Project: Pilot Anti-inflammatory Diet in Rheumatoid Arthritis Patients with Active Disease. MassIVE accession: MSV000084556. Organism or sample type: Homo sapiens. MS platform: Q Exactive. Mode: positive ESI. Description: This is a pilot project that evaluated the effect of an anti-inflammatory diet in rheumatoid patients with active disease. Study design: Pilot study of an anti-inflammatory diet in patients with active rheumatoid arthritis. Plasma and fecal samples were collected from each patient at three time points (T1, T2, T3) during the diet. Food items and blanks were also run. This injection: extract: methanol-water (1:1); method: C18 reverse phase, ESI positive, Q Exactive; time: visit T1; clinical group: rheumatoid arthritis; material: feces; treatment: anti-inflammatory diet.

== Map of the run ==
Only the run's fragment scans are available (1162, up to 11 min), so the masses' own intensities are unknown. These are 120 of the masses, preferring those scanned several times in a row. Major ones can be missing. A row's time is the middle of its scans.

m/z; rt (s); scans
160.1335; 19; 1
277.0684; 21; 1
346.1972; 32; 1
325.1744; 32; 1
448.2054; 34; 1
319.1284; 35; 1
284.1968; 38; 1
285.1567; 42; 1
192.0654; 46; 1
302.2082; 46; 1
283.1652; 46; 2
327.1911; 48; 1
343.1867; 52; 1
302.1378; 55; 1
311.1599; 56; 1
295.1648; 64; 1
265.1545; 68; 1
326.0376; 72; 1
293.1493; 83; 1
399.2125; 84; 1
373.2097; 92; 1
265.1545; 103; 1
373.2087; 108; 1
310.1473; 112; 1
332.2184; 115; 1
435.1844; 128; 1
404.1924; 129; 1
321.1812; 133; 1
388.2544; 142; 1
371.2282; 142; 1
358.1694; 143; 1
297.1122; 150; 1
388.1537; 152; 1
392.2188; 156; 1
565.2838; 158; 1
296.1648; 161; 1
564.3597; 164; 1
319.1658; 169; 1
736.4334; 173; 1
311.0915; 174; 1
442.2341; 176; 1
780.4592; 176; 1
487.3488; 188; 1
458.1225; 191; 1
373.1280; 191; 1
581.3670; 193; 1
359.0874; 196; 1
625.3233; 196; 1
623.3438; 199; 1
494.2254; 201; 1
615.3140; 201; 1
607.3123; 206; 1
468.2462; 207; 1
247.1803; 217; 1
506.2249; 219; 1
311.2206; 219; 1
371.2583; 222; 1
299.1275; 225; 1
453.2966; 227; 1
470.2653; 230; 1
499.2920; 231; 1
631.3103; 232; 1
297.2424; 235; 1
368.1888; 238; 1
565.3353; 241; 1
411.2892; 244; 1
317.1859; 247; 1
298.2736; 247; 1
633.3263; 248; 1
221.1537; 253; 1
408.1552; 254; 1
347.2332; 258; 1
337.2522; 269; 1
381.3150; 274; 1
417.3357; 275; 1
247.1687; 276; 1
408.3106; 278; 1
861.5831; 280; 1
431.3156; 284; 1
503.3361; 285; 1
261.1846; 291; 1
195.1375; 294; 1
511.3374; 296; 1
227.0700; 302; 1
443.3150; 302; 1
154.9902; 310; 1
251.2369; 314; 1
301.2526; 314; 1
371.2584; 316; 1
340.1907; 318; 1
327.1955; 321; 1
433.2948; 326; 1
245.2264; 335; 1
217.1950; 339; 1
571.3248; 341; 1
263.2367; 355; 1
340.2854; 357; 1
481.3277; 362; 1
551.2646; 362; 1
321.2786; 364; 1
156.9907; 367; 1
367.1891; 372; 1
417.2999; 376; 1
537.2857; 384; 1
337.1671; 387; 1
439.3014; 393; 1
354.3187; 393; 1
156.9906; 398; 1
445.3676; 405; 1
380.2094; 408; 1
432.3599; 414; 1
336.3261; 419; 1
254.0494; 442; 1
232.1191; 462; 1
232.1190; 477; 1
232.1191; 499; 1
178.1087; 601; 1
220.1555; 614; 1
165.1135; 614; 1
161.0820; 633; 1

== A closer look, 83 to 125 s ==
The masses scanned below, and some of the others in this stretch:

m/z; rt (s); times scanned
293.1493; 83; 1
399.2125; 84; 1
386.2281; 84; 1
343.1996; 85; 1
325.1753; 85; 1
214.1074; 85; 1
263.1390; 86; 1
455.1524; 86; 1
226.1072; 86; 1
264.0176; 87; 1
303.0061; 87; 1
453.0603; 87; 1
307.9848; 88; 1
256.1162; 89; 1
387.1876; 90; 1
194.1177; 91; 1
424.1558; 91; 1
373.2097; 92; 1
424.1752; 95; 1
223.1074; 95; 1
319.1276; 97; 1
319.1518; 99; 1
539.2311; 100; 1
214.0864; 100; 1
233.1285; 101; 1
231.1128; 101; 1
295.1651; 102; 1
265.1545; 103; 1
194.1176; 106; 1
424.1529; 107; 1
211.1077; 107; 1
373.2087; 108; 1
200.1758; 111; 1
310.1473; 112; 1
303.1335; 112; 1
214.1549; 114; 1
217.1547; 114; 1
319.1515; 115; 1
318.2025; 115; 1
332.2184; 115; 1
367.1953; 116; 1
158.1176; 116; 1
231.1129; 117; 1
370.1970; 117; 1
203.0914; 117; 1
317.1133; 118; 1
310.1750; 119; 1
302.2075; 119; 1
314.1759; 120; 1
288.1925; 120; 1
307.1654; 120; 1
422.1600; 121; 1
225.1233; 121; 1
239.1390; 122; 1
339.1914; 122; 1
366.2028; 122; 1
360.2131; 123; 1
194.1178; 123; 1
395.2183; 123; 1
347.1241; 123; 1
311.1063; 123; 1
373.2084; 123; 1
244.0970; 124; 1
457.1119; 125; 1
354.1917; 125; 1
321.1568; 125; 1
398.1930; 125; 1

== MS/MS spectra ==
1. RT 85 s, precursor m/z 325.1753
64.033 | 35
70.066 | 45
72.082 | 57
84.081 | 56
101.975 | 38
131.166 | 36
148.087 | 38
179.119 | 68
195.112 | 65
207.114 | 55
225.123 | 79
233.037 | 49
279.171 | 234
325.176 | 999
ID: Best ion formula, uncertain: C16H25N2O5+. Estimated probability 0.55.
Annotated peaks: 70.066: C4H8N+; 72.082: C4H10N+; 84.081: C5H10N+; 179.119: C10H15N2O+; 207.114: C11H15N2O2+; 279.171: C15H23N2O3+ loss of CH2O2; 325.176: precursor

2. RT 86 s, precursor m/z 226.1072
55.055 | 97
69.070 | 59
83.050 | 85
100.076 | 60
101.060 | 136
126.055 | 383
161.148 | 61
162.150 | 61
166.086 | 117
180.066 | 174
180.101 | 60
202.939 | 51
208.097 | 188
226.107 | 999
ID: C11H16NO4+; most likely C11H15NO4 as [M+H]+. No structure assigned. Estimated probability 0.90.
Annotated peaks: 55.055: C4H7+; 69.070: C5H9+; 83.050: C5H7O+; 100.076: C5H10NO+; 101.060: C5H9O2+; 126.055: C6H8NO2+; 166.086: C9H12NO2+ loss of C2H4O2; 180.066: C9H10NO3+ loss of C2H6O; 180.101: C10H14NO2+ loss of CH2O2; 208.097: C11H14NO3+ loss of H2O; 226.107: precursor
Structure candidates for C11H15NO4 [M+H]+, most likely first: 5-(3-hydroxy-2-methyl-4-oxo-1-pyridinyl)pentanoic acid, Cc1c(O)c(=O)ccn1CCCCC(=O)O: 0.04; Cc1cc(O)cc(=O)n1CCCCC(=O)O (in silico): 0.04; 4-(3,4-dimethyl-2,5-dioxopyrrol-1-yl)pentanoic acid, CC1=C(C)C(=O)N(C(C)CCC(=O)O)C1=O: 0.03; something else: 0.89

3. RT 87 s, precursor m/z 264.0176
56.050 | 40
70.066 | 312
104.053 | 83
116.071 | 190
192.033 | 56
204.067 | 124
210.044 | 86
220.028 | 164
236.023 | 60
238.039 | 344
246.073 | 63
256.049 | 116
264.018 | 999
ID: Mass differences fit CO to 236.023, CO2 to 220.028. By mass alone: 70.066 C4H8N+. Possible markers: 70.066 (proline immonium).

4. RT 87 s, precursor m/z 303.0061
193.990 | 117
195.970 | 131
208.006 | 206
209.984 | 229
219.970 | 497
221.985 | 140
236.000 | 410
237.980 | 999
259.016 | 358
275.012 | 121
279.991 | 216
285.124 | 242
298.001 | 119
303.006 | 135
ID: Likely iron adduct ion: FeC12H11N2O4+. Estimated probability 0.75.

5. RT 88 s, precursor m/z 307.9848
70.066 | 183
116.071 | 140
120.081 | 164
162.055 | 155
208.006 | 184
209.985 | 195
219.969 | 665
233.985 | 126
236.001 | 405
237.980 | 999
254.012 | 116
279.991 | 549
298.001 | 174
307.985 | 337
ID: Likely iron adduct ion: FeC11H10NO6+. Estimated probability 0.86.

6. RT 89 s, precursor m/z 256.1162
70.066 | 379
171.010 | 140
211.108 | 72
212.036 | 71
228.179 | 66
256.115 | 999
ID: C10H19NNaO5+; most likely C10H19NO5 as [M+Na]+. No structure assigned. Estimated probability 0.81. Class: Carboxylic acids and derivatives. Another ion of the same compound would help confirm this.
Annotated peaks: 70.066: C4H8N+; 256.115: precursor

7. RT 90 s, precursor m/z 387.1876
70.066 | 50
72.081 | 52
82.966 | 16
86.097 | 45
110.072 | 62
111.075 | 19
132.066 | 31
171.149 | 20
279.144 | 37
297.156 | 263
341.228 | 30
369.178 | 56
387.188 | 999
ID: Mass differences fit H2O to 369.178. Formula candidates: C16H27N4O7+, score 0.67. Top candidate: [M+H]+ of C16H26N4O7. If C16H27N4O7+: peaks explained: 369.178 C16H25N4O6+, 297.156 C13H21N4O4+, 279.144 C12H23O7+, 171.149 C9H19N2O+, 132.066 C5H10NO3+, 110.072 C5H8N3+, 86.097 C5H12N+, 72.081 C4H10N+, 70.066 C4H8N+.

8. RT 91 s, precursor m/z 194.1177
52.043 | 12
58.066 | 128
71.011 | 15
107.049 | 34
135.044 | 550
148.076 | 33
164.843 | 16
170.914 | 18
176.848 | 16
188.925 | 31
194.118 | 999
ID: Tentatively (4-carboxyphenyl)methyl-trimethylazanium, C[N+](C)(C)Cc1ccc(C(=O)O)cc1 (C11H16NO2, [M]+). Estimated probability 0.57.
Annotated peaks: 58.066: C3H8N+; 107.049: C7H7O+ loss of C4H9NO; 135.044: C8H7O2+ loss of C3H9N; 148.076: C9H10NO+ loss of C2H6O; 194.118: precursor
Structure candidates for C11H16NO2 [M]+, most likely first: (4-carboxyphenyl)methyl-trimethylazanium, C[N+](C)(C)Cc1ccc(C(=O)O)cc1: 0.57; (3-carboxyphenyl)methyl-trimethylazanium, C[N+](C)(C)Cc1cccc(C(=O)O)c1: 0.06; something else: 0.37

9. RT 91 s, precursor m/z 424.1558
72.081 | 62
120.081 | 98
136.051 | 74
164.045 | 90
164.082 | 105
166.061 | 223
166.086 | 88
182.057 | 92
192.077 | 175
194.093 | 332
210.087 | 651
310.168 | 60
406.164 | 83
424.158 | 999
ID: By mass alone: 164.045 C7H6N3O2+, 120.081 C8H10N+, 72.081 C4H10N+. Possible markers: 120.081 (phenylalanine immonium).

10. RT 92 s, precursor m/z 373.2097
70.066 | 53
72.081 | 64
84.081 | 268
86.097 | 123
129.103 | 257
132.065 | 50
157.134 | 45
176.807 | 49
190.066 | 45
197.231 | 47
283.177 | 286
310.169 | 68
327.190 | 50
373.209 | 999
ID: By mass alone: 157.134 C8H17N2O+, 129.103 C6H13N2O+, 86.097 C5H12N+, 84.081 C5H10N+, 72.081 C4H10N+. Possible markers: 86.097 (leucine or isoleucine immonium), 84.081 (lysine or pipecolate immonium).

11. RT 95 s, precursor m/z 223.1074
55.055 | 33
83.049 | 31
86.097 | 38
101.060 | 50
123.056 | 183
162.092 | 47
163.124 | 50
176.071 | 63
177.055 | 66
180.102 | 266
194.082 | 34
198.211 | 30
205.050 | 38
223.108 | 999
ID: Likely 5-(3-carbamoylpyridin-1-ium-1-yl)pentanoic acid, NC(=O)c1ccc[n+](CCCCC(=O)O)c1 (C11H15N2O3, [M]+). Estimated probability 0.73.
Annotated peaks: 55.055: C4H7+; 83.049: C5H7O+; 86.097: C5H12N+; 101.060: C5H9O2+ (*CCCCC(=O)O); 123.056: C6H7N2O+; 162.092: C10H12NO+ loss of CH3NO2; 176.071: C10H10NO2+ loss of CH5NO; 177.055: C10H9O3+ loss of CH6N2; 180.102: C10H14NO2+ loss of HNCO; 194.082: C10H12NO3+ loss of CH3N; 223.108: precursor
Structure candidates for C11H15N2O3 [M]+, most likely first: 5-(3-carbamoylpyridin-1-ium-1-yl)pentanoic acid, NC(=O)c1ccc[n+](CCCCC(=O)O)c1: 0.73; 5-(4-carbamoylpyridin-1-ium-1-yl)pentanoic acid, NC(=O)c1cc[n+](CCCCC(=O)O)cc1: 0.05; something else: 0.22

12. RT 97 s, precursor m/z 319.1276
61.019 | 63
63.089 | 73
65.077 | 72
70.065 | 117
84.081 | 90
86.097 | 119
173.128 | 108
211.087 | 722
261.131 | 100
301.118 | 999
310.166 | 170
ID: Mass differences fit H2O to 301.118. Formula candidates: C16H19N2O5+, score 0.75; C17H20FN2OS+, score 0.09. Top candidate: [M+H]+ of C16H18N2O5. If C16H19N2O5+: fragment formulas: 301.118 C16H17N2O4+, 211.087 C13H11N2O+, 86.097 C5H12N+, 84.081 C5H10N+, 70.065 C4H8N+.

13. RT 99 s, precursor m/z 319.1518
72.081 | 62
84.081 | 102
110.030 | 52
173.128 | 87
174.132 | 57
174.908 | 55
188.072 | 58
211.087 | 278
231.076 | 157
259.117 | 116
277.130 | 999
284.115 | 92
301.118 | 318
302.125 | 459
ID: Best ion formula, uncertain: C14H19N6O3+. This scan alone may not settle the call. Estimated probability 0.73.
Annotated peaks: 72.081: C4H10N+; 84.081: C5H10N+; 231.076: C10H9N5O2+•; 277.130: C13H17N4O3+ loss of CH2N2; 284.115: C14H14N5O2+ loss of H2O + NH3; 301.118: C14H15N5O3+•; 302.125: C14H16N5O3+ loss of NH3

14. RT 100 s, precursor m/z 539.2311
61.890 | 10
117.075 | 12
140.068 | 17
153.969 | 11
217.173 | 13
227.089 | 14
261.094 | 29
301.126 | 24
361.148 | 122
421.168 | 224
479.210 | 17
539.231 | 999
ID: Best ion formula, uncertain: C21H40NaO14+. Estimated probability 0.60.
Annotated peaks: 227.089: C9H16NaO5+; 301.126: C12H22NaO7+; 361.148: C14H26NaO9+; 421.168: C16H30NaO11+; 479.210: C19H36NaO12+ loss of C2H4O2; 539.231: precursor

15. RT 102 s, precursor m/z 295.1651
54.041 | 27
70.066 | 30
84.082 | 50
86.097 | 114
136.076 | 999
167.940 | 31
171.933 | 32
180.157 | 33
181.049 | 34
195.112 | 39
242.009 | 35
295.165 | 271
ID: Likely H-Tyr-Ile-OH, CCC(C)C(NC(=O)C(N)Cc1ccc(O)cc1)C(=O)O or a close isomer (C15H22N2O4, [M+H]+). Estimated probability 0.90.
Annotated peaks: 84.082: C5H10N+; 86.097: C5H12N+; 136.076: C8H10NO+; 295.165: precursor
Structure candidates for C15H22N2O4 [M+H]+, most likely first: H-Tyr-Ile-OH, CCC(C)C(NC(=O)C(N)Cc1ccc(O)cc1)C(=O)O: 0.10; H-Tyr-Leu-OH, CC(C)CC(NC(=O)C(N)Cc1ccc(O)cc1)C(=O)O: 0.09; something else: 0.81

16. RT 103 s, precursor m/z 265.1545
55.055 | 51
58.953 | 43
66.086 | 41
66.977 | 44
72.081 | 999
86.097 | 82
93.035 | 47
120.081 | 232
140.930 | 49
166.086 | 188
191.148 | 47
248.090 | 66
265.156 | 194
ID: [M+H]+ of C14H20N2O3; a weak lead is Valylphenylalanine, CC(C)C(N)C(=O)NC(Cc1ccccc1)C(=O)O or something close to it. Estimated probability 0.62. Class: Carboxylic acids and derivatives.
Annotated peaks: 55.055: C4H7+; 72.081: C4H10N+; 86.097: C5H12N+; 120.081: C8H10N+; 166.086: C9H12NO2+ loss of C5H9NO; 265.156: precursor

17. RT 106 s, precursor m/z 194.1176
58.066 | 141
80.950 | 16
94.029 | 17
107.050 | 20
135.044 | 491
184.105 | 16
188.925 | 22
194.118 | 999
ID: Tentatively (4-carboxyphenyl)methyl-trimethylazanium, C[N+](C)(C)Cc1ccc(C(=O)O)cc1 (C11H16NO2, [M]+). Estimated probability 0.58.
Annotated peaks: 58.066: C3H8N+; 107.050: C7H7O+ loss of C4H9NO; 135.044: C8H7O2+ loss of C3H9N; 194.118: precursor
Structure candidates for C11H16NO2 [M]+, most likely first: (4-carboxyphenyl)methyl-trimethylazanium, C[N+](C)(C)Cc1ccc(C(=O)O)cc1: 0.58; (3-carboxyphenyl)methyl-trimethylazanium, C[N+](C)(C)Cc1cccc(C(=O)O)c1: 0.06; something else: 0.36

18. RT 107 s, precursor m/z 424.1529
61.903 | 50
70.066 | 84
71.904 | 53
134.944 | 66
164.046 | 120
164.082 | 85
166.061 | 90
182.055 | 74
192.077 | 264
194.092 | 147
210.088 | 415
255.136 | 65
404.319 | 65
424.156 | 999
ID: By mass alone: 164.082 C8H10N3O+, 70.066 C4H8N+. Possible markers: 70.066 (proline immonium).

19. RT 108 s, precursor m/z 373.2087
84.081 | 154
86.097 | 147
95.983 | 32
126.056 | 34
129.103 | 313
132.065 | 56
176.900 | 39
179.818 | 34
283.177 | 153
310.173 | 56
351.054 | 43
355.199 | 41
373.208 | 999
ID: Best ion formula, uncertain: C16H29N4O6+. This scan alone may not settle the call. Estimated probability 0.77.
Annotated peaks: 84.081: C5H10N+; 86.097: C5H12N+; 126.056: C6H8NO2+; 129.103: C6H13N2O+; 132.065: C5H10NO3+; 283.177: C13H23N4O3+ loss of C3H6O3; 355.199: C16H27N4O5+ loss of H2O; 373.208: precursor

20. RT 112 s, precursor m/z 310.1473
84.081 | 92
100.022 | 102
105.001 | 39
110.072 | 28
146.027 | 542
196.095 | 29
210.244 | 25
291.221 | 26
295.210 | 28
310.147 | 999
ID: C16H24NO3S+; most likely C16H23NO3S as [M+H]+. No structure assigned. This scan alone may not settle the call. Estimated probability 0.76.
Annotated peaks: 84.081: C5H10N+; 100.022: C4H6NS+; 105.001: C3H5O2S+; 146.027: C5H8NO2S+; 310.147: precursor

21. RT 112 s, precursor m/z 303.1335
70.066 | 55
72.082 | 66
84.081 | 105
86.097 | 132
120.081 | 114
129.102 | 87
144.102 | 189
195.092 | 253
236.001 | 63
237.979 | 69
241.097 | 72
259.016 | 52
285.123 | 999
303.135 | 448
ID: Tentatively Aspergillspin B, OCC(O)C(O)CC(O)c1nccc2c1[nH]c1ccccc12 (C16H18N2O4, [M+H]+). Estimated probability 0.51.
Annotated peaks: 70.066: C4H8N+; 72.082: C4H10N+; 84.081: C5H10N+; 86.097: C5H12N+; 120.081: C8H10N+; 129.102: C6H13N2O+; 144.102: C7H14NO2+; 195.092: C13H11N2+; 241.097: C14H13N2O2+ loss of C2H6O2; 285.123: C16H17N2O3+ loss of H2O; 303.135: precursor
Structure candidates for C16H18N2O4 [M+H]+, most likely first: Aspergillspin B, OCC(O)C(O)CC(O)c1nccc2c1[nH]c1ccccc12: 0.51; something else: 0.49

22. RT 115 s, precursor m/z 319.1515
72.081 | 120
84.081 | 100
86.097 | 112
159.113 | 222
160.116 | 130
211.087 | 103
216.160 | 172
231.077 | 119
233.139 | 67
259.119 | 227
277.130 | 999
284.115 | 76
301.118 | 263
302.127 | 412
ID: Mass differences fit NH3 to 302.127. By mass alone: 159.113 C7H15N2O2+, 86.097 C5H12N+, 84.081 C5H10N+, 72.081 C4H10N+.

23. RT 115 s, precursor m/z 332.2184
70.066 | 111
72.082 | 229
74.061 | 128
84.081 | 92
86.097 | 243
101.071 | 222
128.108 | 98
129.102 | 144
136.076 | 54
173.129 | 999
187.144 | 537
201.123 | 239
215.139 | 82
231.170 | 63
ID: C15H30N3O5+; most likely C15H29N3O5 as [M+H]+. No structure assigned. Estimated probability 0.98.
Annotated peaks: 70.066: C4H8N+; 72.082: C4H10N+; 74.061: C3H8NO+; 84.081: C5H10N+; 86.097: C5H12N+; 101.071: C4H9N2O+; 128.108: C7H14NO+; 129.102: C6H13N2O+; 136.076: C8H10NO+; 173.129: C8H17N2O2+; 187.144: C9H19N2O2+; 201.123: C9H17N2O3+; 215.139: C10H19N2O3+
Structure candidates for C15H29N3O5 [M+H]+, most likely first: Thr-Val-Leu, CC(C)CC(NC(=O)C(NC(=O)C(N)C(C)O)C(C)C)C(=O)O: 0.20; Thr-Val-Ile, CCC(C)C(NC(=O)C(NC(=O)C(N)C(C)O)C(C)C)C(=O)O: 0.14; something else: 0.66

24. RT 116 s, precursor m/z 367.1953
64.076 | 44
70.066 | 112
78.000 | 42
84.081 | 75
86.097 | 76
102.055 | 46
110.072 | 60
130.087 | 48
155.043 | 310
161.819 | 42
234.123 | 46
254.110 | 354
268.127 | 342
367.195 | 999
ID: C15H28N4NaO5+; most likely C15H28N4O5 as [M+Na]+. No structure assigned. Estimated probability 0.93.
Annotated peaks: 70.066: C4H8N+; 84.081: C5H10N+; 86.097: C5H12N+; 102.055: C4H8NO2+; 110.072: C5H8N3+; 130.087: C6H12NO2+; 155.043: C4H8N2NaO3+; 268.127: C10H19N3NaO4+ loss of C5H9NO; 367.195: precursor

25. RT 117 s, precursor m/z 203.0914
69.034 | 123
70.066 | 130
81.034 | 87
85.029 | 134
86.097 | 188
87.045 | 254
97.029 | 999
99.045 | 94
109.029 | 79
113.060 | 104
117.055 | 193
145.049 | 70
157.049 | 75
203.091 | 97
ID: By mass alone: 117.055 C5H9O3+, 113.060 C6H9O2+, 99.045 C5H7O2+, 97.029 C5H5O2+, 87.045 C4H7O2+, 85.029 C4H5O2+, 81.034 C5H5O+, 70.066 C4H8N+.

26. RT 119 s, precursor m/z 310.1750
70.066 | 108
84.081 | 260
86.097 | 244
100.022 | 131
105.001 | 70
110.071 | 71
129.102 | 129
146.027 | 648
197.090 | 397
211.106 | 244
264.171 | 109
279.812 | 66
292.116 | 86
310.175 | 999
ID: C13H25N3NaO4+; most likely C13H25N3O4 as [M+Na]+. No structure assigned. This scan alone may not settle the call. Estimated probability 0.84.
Annotated peaks: 70.066: C4H8N+; 84.081: C5H10N+; 86.097: C5H12N+; 110.071: C5H8N3+; 129.102: C6H13N2O+; 197.090: C7H14N2NaO3+; 211.106: C8H16N2NaO3+ loss of C5H9NO; 310.175: precursor

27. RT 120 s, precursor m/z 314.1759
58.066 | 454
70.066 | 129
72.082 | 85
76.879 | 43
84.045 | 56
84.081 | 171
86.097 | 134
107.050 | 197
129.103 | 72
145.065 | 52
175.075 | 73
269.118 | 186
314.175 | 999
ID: C19H24NO3+; most likely C19H24NO3 as [M]+. No structure assigned. Estimated probability 0.93. Class: Isoquinolines and derivatives.
Annotated peaks: 58.066: C3H8N+; 70.066: C4H8N+; 72.082: C4H10N+; 84.045: C4H6NO+; 84.081: C5H10N+; 86.097: C5H12N+; 107.050: C7H7O+; 145.065: C10H9O+; 175.075: C11H11O2+; 269.118: C17H17O3+ loss of C2H7N; 314.175: precursor
Structure candidates for C19H24NO3 [M]+, most likely first: Oblongine, COc1ccc2c(c1O)C(Cc1ccc(O)cc1)[N+](C)(C)CC2: 0.18; Lotusine, COc1cc2c(cc1O)CC[N+](C)(C)C2Cc1ccc(O)cc1: 0.11; something else: 0.71

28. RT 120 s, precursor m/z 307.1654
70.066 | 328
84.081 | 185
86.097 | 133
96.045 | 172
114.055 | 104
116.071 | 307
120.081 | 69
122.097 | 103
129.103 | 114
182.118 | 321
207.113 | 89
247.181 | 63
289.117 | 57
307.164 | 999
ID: C16H23N2O4+; most likely C16H22N2O4 as [M+H]+. No structure assigned. This scan alone may not settle the call. Estimated probability 0.84.
Annotated peaks: 70.066: C4H8N+; 84.081: C5H10N+; 86.097: C5H12N+; 96.045: C5H6NO+; 114.055: C5H8NO2+; 116.071: C5H10NO2+; 120.081: C8H10N+; 122.097: C8H12N+; 129.103: C6H13N2O+; 182.118: C10H16NO2+; 207.113: C11H15N2O2+; 307.164: precursor

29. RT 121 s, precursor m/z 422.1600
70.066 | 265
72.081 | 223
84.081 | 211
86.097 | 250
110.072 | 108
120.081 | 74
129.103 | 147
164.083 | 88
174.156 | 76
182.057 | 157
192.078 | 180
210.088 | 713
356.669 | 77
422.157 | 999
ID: By mass alone: 129.103 C6H13N2O+, 120.081 C8H10N+, 110.072 C5H8N3+, 86.097 C5H12N+, 84.081 C5H10N+, 72.081 C4H10N+, 70.066 C4H8N+. Possible markers: 110.072 (histidine immonium), 86.097 (leucine or isoleucine immonium), 84.081 (lysine or pipecolate immonium).

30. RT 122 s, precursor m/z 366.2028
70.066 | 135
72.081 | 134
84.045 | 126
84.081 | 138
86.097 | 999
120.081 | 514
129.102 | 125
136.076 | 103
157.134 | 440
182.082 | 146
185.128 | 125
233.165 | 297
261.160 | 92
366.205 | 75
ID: [M+H]+ of C18H27N3O5; a weak lead is Phe-Leu-Ser, CC(C)CC(NC(=O)C(N)Cc1ccccc1)C(=O)NC(CO)C(=O)O or something close to it. Estimated probability 0.52.
Annotated peaks: 70.066: C4H8N+; 72.081: C4H10N+; 84.045: C4H6NO+; 84.081: C5H10N+; 86.097: C5H12N+; 120.081: C8H10N+; 129.102: C6H13N2O+; 136.076: C8H10NO+; 157.134: C8H17N2O+; 182.082: C9H12NO3+; 185.128: C9H17N2O2+; 233.165: C14H21N2O+; 261.160: C15H21N2O2+; 366.205: precursor
Structure candidates for C18H27N3O5 [M+H]+, most likely first: Phe-Ile-Ser, CCC(C)C(NC(=O)C(N)Cc1ccccc1)C(=O)NC(CO)C(=O)O: 0.17; Phe-Leu-Ser, CC(C)CC(NC(=O)C(N)Cc1ccccc1)C(=O)NC(CO)C(=O)O: 0.17; Leu-Phe-Ser, CC(C)CC(N)C(=O)NC(Cc1ccccc1)C(=O)NC(CO)C(=O)O: 0.03; something else: 0.63

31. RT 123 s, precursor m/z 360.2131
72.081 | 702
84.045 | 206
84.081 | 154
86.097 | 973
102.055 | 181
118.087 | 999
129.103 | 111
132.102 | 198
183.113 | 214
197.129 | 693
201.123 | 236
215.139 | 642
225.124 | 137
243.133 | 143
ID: [M+H]+ of C16H29N3O6; a weak lead is Glu-Ile-Val, CCC(C)C(NC(=O)C(N)CCC(=O)O)C(=O)NC(C(=O)O)C(C)C or something close to it. Estimated probability 0.51. Class: Polypeptides.
Annotated peaks: 72.081: C4H10N+; 84.045: C4H6NO+; 84.081: C5H10N+; 86.097: C5H12N+; 102.055: C4H8NO2+; 118.087: C5H12NO2+; 129.103: C6H13N2O+; 132.102: C6H14NO2+; 183.113: C9H15N2O2+; 197.129: C10H17N2O2+; 201.123: C9H17N2O3+; 215.139: C10H19N2O3+; 225.124: C11H17N2O3+
Structure candidates for C16H29N3O6 [M+H]+, most likely first: Glu-Ile-Val, CCC(C)C(NC(=O)C(N)CCC(=O)O)C(=O)NC(C(=O)O)C(C)C: 0.34; Glu-Leu-Val, CC(C)CC(NC(=O)C(N)CCC(=O)O)C(=O)NC(C(=O)O)C(C)C: 0.09; something else: 0.57

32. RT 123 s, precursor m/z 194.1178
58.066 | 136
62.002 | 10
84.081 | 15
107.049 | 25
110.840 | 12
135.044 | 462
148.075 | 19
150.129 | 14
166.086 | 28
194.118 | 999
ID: Tentatively (4-carboxyphenyl)methyl-trimethylazanium, C[N+](C)(C)Cc1ccc(C(=O)O)cc1 (C11H16NO2, [M]+). Estimated probability 0.57.
Annotated peaks: 58.066: C3H8N+; 107.049: C7H7O+ loss of C4H9NO; 135.044: C8H7O2+ loss of C3H9N; 148.075: C9H10NO+ loss of C2H6O; 166.086: C9H12NO2+ loss of C2H4; 194.118: precursor
Structure candidates for C11H16NO2 [M]+, most likely first: (4-carboxyphenyl)methyl-trimethylazanium, C[N+](C)(C)Cc1ccc(C(=O)O)cc1: 0.57; (3-carboxyphenyl)methyl-trimethylazanium, C[N+](C)(C)Cc1cccc(C(=O)O)c1: 0.06; something else: 0.37

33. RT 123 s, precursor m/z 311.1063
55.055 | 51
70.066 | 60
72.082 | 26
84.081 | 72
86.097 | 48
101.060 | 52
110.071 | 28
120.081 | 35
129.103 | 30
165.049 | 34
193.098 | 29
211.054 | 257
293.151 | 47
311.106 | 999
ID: Mass differences fit C6H10O4 to 165.049. By mass alone: 129.103 C6H13N2O+, 120.081 C8H10N+, 110.071 C5H8N3+, 101.060 C5H9O2+, 86.097 C5H12N+, 84.081 C5H10N+. Possible markers: 86.097 (leucine or isoleucine immonium), 84.081 (lysine or pipecolate immonium). Formula candidates: C14H19N2O4S+, score 0.27.

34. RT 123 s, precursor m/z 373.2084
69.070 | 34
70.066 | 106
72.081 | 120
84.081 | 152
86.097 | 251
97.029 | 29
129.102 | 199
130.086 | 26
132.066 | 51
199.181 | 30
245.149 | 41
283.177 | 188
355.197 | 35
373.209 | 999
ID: Best ion formula, uncertain: C16H29N4O6+. Estimated probability 0.59.
Annotated peaks: 69.070: C5H9+; 70.066: C4H8N+; 72.081: C4H10N+; 84.081: C5H10N+; 86.097: C5H12N+; 97.029: C5H5O2+; 129.102: C6H13N2O+; 130.086: C6H12NO2+; 132.066: C5H10NO3+; 199.181: C11H23N2O+; 245.149: C11H21N2O4+; 283.177: C13H23N4O3+ loss of C3H6O3; 373.209: precursor

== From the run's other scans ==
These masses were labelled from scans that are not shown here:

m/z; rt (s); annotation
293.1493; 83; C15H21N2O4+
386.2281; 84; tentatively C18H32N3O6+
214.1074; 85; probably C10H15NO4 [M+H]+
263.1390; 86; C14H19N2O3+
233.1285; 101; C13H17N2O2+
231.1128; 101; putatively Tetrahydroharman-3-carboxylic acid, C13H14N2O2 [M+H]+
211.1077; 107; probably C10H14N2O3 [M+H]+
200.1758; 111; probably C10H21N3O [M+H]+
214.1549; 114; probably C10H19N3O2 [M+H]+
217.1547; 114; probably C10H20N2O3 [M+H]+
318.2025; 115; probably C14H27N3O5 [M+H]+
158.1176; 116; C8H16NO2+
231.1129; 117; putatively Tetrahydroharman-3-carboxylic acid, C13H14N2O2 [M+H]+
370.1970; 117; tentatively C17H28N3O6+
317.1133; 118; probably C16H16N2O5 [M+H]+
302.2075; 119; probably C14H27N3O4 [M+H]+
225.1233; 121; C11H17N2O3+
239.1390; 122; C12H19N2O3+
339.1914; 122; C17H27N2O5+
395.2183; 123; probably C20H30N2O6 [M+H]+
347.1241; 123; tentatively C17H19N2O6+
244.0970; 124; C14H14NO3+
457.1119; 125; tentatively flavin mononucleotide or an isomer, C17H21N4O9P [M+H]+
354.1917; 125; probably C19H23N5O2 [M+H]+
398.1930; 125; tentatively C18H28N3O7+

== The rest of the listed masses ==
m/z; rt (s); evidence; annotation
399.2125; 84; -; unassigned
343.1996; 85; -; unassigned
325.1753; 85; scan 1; tentatively C16H25N2O5+
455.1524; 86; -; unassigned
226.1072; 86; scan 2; probably C11H15NO4 [M+H]+
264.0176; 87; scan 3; unassigned
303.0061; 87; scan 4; probably an iron adduct ion
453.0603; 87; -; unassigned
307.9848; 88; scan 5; probably an iron adduct ion
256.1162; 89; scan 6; probably C10H19NO5 [M+Na]+
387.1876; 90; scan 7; unassigned
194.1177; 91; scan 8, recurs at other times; tentatively (4-carboxyphenyl)methyl-trimethylazanium, C11H16NO2 [M]+, usually a lab contaminant (perhaps background, or a peak's tail)
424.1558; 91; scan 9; unassigned
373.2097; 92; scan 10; unassigned
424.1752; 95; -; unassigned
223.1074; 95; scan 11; likely 5-(3-carbamoylpyridin-1-ium-1-yl)pentanoic acid, C11H15N2O3 [M]+
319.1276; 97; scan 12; unassigned
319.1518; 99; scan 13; tentatively C14H19N6O3+
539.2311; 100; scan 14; tentatively C21H40NaO14+
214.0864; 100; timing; probably [M+H-NH3]+ of the molecule that gives 231.1128 (putatively Tetrahydroharman-3-carboxylic acid)
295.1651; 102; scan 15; likely H-Tyr-Ile-OH or an isomer, C15H22N2O4 [M+H]+
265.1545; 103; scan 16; tentatively Valylphenylalanine or an isomer, C14H20N2O3 [M+H]+
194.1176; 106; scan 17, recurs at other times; tentatively (4-carboxyphenyl)methyl-trimethylazanium, C11H16NO2 [M]+, usually a lab contaminant (perhaps background, or a peak's tail)
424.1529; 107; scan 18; unassigned
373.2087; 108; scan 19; tentatively C16H29N4O6+
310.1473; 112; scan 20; probably C16H23NO3S [M+H]+
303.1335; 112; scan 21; tentatively Aspergillspin B, C16H18N2O4 [M+H]+
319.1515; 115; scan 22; unassigned
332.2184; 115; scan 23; probably C15H29N3O5 [M+H]+
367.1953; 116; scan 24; probably C15H28N4O5 [M+Na]+
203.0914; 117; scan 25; unassigned
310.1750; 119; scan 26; probably C13H25N3O4 [M+Na]+
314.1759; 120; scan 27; probably C19H24NO3 [M]+
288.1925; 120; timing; probably [M+H]+ of the molecule that gives 310.1750 (C13H25N3O4)
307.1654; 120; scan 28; probably C16H22N2O4 [M+H]+
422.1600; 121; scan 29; unassigned
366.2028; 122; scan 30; tentatively Phe-Leu-Ser or an isomer, C18H27N3O5 [M+H]+
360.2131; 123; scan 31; tentatively Glu-Ile-Val or an isomer, C16H29N3O6 [M+H]+
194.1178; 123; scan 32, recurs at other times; tentatively (4-carboxyphenyl)methyl-trimethylazanium, C11H16NO2 [M]+, usually a lab contaminant (perhaps background, or a peak's tail)
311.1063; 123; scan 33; unassigned
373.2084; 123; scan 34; tentatively C16H29N4O6+
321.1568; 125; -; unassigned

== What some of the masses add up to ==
- At 101 s, 2 masses probably come from one molecule, putatively Tetrahydroharman-3-carboxylic acid (C13H14N2O2): 231.1128 [M+H]+ and 214.0864 [M+H-NH3]+.
- At 119 s, 2 masses probably come from one molecule, C13H25N3O4: 310.1750 [M+Na]+ and 288.1925 [M+H]+.